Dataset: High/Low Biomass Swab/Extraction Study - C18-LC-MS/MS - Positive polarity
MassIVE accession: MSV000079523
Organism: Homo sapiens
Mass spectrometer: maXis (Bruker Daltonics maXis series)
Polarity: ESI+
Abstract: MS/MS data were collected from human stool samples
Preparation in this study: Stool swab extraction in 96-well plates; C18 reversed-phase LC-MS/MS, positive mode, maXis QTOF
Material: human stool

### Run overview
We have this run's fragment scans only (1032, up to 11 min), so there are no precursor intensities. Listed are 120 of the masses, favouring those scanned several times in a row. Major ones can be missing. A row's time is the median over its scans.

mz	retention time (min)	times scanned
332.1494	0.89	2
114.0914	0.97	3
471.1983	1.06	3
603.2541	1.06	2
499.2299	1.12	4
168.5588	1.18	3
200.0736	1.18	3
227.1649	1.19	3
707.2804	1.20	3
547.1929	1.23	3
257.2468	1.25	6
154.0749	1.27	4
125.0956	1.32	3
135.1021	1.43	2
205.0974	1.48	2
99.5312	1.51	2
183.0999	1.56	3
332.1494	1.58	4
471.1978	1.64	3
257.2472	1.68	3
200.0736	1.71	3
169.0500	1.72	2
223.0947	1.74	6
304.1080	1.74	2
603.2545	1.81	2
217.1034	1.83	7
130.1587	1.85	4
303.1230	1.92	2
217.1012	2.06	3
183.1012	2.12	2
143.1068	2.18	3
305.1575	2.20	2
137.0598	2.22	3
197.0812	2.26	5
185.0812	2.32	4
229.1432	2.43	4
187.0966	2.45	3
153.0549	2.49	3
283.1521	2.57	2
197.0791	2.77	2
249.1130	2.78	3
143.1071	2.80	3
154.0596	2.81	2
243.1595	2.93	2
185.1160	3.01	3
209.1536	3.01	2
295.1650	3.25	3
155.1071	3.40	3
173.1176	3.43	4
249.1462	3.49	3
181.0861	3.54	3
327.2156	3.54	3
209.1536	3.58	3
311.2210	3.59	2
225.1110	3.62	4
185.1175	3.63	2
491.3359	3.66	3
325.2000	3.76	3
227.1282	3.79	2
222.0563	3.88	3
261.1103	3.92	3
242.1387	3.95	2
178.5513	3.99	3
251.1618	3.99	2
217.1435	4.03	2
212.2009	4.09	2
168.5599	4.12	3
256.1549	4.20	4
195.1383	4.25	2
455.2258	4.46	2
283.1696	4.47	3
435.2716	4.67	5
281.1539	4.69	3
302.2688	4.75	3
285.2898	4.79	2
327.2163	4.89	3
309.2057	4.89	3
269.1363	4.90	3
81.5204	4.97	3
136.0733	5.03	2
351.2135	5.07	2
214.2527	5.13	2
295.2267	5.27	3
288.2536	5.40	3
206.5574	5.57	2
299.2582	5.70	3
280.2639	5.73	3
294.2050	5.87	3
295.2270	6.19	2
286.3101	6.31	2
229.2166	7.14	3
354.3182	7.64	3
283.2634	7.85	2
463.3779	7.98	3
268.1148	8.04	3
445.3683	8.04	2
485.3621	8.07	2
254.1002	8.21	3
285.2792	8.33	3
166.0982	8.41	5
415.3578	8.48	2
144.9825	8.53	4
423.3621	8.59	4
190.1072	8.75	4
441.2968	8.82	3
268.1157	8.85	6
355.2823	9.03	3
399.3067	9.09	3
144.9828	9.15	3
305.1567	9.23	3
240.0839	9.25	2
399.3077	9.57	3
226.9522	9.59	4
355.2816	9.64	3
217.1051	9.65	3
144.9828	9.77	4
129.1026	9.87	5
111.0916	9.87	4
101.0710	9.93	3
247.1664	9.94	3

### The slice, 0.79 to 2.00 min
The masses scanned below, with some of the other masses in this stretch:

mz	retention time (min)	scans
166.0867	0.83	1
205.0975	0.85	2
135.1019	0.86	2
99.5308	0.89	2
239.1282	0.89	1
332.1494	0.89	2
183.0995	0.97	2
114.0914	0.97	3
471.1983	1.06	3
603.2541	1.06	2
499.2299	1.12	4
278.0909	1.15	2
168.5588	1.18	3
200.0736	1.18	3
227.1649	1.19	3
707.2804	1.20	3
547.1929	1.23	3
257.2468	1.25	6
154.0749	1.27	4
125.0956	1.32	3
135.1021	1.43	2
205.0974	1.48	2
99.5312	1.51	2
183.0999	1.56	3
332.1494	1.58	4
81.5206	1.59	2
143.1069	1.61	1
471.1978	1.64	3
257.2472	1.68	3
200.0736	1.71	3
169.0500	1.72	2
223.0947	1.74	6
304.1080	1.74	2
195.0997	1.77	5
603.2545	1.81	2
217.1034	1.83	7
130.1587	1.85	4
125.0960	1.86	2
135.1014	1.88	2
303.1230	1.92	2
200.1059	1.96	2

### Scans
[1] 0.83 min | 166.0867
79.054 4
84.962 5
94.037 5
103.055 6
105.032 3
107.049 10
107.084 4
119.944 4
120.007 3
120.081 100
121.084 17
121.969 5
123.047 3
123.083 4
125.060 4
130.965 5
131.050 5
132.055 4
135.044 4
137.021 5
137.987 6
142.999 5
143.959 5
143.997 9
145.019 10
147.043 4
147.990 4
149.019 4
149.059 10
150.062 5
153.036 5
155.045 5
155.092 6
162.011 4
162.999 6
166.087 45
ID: C9H12NO2+; most likely C9H11NO2 as [M+H]+. No structure assigned. Estimated probability 0.99.
Structure candidates, most likely first:
- Cinnamic acid, O=C(O)C=Cc1ccccc1 as [M+NH4]+: 0.09
- Phenylalanine, NC(Cc1ccccc1)C(=O)O as [M+H]+: 0.09
- other: 0.82
Peak formulas, by exact mass:
- 166.087 = C9H12NO2+ precursor
- 149.059 = C9H9O2+ loss of NH3
- 131.050 = C9H7O+ loss of H2O + NH3
- 120.081 = C8H10N+ loss of CH2O2
- 107.049 = C7H7O+ loss of C2H5NO
- 103.055 = C8H7+ loss of CH5NO2

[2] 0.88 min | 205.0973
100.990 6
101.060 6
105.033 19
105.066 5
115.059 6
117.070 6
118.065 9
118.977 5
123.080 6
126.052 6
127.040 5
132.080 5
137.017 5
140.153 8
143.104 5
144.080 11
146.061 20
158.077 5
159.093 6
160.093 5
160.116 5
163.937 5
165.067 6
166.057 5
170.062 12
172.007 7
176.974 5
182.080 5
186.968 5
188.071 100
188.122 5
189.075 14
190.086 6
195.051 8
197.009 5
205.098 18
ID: C11H13N2O2+; most likely C11H12N2O2 as [M+H]+. No structure assigned. Estimated probability 0.89.
Structure candidates for C11H12N2O2 [M+H]+, most likely first:
- Tryptophan, NC(Cc1c[nH]c2ccccc12)C(=O)O: 0.19
- other: 0.81
Peak formulas, by exact mass:
- 205.098 = C11H13N2O2+ precursor
- 188.071 = C11H10NO2+ loss of NH3
- 165.067 = C8H9N2O2+ loss of C3H4
- 159.093 = C10H11N2+ loss of CH2O2
- 146.061 = C9H8NO+ loss of C2H5NO
- 144.080 = C10H10N+ loss of CH3NO2
- 132.080 = C9H10N+ loss of C2H3NO2
- 123.080 = C8H11O+ loss of C3H2N2O
- 118.065 = C8H8N+ loss of C3H5NO2
- 117.070 = C9H9+ loss of C2H4N2O2
- 105.066 = C3H9N2O2+ loss of C8H4
- 105.033 = C7H5O+ loss of C4H8N2O
- 101.060 = C5H9O2+ loss of C6H4N2

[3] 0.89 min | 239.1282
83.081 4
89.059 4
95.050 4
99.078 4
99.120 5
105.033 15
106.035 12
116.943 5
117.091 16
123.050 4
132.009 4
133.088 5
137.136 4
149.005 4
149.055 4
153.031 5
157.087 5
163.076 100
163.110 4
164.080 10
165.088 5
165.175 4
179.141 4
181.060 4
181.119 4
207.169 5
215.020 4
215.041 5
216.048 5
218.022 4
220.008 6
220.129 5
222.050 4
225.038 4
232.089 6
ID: C13H19O4+; most likely C13H18O4 as [M+H]+. No structure assigned. Estimated probability 0.91. Likely class: Benzene and substituted derivatives.
Structure candidates for C13H18O4 [M+H]+, most likely first:
- 1-(2-hydroxypropoxy)propan-2-yl benzoate, CC(O)COCC(C)OC(=O)c1ccccc1: 0.32
- 1-(1-hydroxypropan-2-yloxy)propan-2-yl benzoate, CC(CO)OCC(C)OC(=O)c1ccccc1: 0.07
- other: 0.61
Peak formulas, by exact mass:
- 163.076 = C10H11O2+ loss of C3H8O2
- 157.087 = C8H13O3+ loss of C5H6O
- 133.088 = C6H13O3+ loss of C7H6O
- 117.091 = C6H13O2+ loss of C7H6O2
- 105.033 = C7H5O+ loss of C6H14O3

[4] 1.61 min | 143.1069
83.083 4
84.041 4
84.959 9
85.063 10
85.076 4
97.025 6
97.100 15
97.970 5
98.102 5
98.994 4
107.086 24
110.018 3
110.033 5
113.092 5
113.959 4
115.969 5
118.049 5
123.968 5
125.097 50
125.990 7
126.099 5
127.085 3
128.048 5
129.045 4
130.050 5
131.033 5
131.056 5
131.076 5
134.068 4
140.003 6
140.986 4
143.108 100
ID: Composition C8H15O2+; not identified further. Estimated probability 0.99.
Structure candidates for C8H14O2 [M+H]+, most likely first:
- 4,6-dimethyloxepan-2-one, CC1COC(=O)CC(C)C1: 0.09
- CCCC1CCCC(=O)O1: 0.09
- 4-butyl-2-methylidene-1,3-dioxolane, C=C1OCC(CCCC)O1: 0.03
- other: 0.79
Peak formulas, by exact mass:
- 143.108 = C8H15O2+ precursor
- 125.097 = C8H13O+ loss of H2O
- 107.086 = C8H11+ loss of 2 H2O
- 97.100 = C7H13+ loss of CH2O2

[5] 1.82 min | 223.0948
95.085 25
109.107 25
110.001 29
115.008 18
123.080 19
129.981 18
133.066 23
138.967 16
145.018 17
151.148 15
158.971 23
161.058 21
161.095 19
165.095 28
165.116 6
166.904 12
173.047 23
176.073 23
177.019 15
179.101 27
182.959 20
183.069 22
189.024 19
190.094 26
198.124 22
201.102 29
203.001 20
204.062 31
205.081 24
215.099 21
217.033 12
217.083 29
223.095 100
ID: Best ion formula, uncertain: C10H16NaO4+. This ion alone may not settle the call. Much of the strong signal is not assigned to this ion.

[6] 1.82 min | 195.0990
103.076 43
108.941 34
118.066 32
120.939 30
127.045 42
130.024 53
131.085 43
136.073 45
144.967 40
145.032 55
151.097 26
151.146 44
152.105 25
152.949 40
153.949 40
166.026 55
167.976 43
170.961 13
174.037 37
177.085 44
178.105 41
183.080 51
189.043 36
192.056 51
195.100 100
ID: Best ion formula, uncertain: C9H16NaO3+. This ion alone may not settle the call. Much of the strong signal is not assigned to this ion.

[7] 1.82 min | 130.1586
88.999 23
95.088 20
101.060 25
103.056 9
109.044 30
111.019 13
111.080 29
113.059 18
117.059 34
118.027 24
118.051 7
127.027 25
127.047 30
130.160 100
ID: Best ion formula, uncertain: C8H20N+. A better scan would help confirm this. Much of the strong signal is not assigned to this ion.

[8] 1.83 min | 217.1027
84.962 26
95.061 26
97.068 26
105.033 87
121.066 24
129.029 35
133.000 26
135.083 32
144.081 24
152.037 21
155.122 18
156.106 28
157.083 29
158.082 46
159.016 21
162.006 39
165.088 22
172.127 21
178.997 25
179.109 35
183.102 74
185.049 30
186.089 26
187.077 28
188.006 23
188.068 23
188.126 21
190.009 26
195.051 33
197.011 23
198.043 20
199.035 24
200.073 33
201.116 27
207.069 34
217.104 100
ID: Mass differences fit C2H4O2 to 157.083. By mass alone: 95.061 C5H7N2+.

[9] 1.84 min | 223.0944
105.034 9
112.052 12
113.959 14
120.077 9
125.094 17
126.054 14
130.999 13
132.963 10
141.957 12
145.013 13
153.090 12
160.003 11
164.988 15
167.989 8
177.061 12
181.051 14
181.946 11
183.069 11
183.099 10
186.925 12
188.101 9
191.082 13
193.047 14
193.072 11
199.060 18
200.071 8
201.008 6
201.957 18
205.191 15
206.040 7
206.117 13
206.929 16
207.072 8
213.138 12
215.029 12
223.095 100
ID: Best ion formula, uncertain: C10H16NaO4+. This ion alone may not settle the call. Much of the strong signal is not assigned to this ion.

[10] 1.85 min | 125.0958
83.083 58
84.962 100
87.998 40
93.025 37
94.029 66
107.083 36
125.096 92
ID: Best ion formula, uncertain: C8H13O+. A better scan would help confirm this.

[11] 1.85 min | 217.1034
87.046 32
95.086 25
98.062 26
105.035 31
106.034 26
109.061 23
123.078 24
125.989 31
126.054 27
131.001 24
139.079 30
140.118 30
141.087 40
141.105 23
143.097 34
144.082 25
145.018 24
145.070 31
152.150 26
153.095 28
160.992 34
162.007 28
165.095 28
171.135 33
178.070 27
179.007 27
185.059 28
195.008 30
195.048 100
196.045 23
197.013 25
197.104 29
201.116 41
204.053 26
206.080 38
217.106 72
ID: By mass alone: 95.086 C7H11+, 87.046 C4H7O2+.

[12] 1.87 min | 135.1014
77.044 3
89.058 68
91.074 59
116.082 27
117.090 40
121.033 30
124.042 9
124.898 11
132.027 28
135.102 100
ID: C6H15O3+; most likely C6H14O3 as [M+H]+. No structure assigned.

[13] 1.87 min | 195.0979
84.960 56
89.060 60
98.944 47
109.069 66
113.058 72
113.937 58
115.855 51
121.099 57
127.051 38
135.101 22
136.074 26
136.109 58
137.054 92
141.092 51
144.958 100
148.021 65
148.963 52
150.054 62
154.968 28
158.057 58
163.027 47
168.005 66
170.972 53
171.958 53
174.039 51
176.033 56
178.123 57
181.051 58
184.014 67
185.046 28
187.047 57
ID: By mass alone: 89.060 C4H9O2+. Commonly read as 89.060 (polyethylene glycol unit), though other structures fit.

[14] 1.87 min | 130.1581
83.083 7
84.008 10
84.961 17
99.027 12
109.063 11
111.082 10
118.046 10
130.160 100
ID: Best ion formula, uncertain: C8H20N+. A better scan would help confirm this.

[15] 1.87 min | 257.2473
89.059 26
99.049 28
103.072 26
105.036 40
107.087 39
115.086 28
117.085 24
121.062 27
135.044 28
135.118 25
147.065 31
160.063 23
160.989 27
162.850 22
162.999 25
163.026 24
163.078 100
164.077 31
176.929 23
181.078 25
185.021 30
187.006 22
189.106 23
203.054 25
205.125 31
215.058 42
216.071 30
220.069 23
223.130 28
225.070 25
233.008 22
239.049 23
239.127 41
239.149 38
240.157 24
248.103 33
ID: Best ion formula, uncertain: C16H33O2+. A better scan would help confirm this. Much of the strong signal is not assigned to this ion.

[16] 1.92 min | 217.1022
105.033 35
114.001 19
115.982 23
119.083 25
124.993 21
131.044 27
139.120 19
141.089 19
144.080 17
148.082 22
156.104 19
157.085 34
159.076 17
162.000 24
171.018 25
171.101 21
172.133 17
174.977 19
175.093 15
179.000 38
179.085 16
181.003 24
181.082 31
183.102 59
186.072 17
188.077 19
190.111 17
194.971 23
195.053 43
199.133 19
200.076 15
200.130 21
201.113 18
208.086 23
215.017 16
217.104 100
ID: Mass differences fit NH3 to 200.076, 2 H2O to 181.082, C2H2O to 175.093.

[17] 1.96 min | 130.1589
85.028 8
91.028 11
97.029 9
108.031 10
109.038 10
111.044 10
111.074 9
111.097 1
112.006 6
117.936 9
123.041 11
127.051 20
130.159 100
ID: Best ion formula, uncertain: C8H20N+. A better scan would help confirm this.

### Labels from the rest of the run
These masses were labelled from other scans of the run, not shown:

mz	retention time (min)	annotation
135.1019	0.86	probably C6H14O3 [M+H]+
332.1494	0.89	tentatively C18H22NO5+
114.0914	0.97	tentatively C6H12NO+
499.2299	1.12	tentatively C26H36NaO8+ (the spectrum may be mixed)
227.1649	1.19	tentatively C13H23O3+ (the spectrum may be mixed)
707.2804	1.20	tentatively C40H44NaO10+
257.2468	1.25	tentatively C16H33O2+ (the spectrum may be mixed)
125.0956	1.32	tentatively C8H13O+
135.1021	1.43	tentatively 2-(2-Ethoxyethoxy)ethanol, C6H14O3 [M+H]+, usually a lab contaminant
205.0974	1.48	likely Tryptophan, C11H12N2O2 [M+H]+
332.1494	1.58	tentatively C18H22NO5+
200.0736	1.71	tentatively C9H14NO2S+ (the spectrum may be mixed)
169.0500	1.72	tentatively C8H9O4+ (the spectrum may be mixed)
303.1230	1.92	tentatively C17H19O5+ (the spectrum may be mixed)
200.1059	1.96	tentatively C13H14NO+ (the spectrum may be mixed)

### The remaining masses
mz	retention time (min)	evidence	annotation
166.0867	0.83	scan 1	probably C9H11NO2 [M+H]+
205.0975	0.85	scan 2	probably C11H12N2O2 [M+H]+
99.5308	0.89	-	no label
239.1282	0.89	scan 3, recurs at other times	probably C13H18O4 [M+H]+ (perhaps background, or a peak's tail)
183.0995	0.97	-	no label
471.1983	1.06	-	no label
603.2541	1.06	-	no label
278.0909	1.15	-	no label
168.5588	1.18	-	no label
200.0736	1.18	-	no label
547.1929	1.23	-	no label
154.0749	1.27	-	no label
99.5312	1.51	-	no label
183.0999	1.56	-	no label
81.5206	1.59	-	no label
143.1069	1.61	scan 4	C8H15O2+
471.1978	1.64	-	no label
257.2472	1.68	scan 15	tentatively C16H33O2+ (the spectrum may be mixed)
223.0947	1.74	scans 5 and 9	tentatively C10H16NaO4+ (the spectrum may be mixed)
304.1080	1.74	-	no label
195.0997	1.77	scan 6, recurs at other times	tentatively C9H16NaO3+ (the spectrum may be mixed) (perhaps background, or a peak's tail)
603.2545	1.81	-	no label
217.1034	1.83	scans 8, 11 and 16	no label
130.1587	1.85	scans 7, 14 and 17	tentatively C8H20N+ (the spectrum may be mixed)
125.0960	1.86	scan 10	tentatively C8H13O+
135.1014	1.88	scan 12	probably C6H14O3 [M+H]+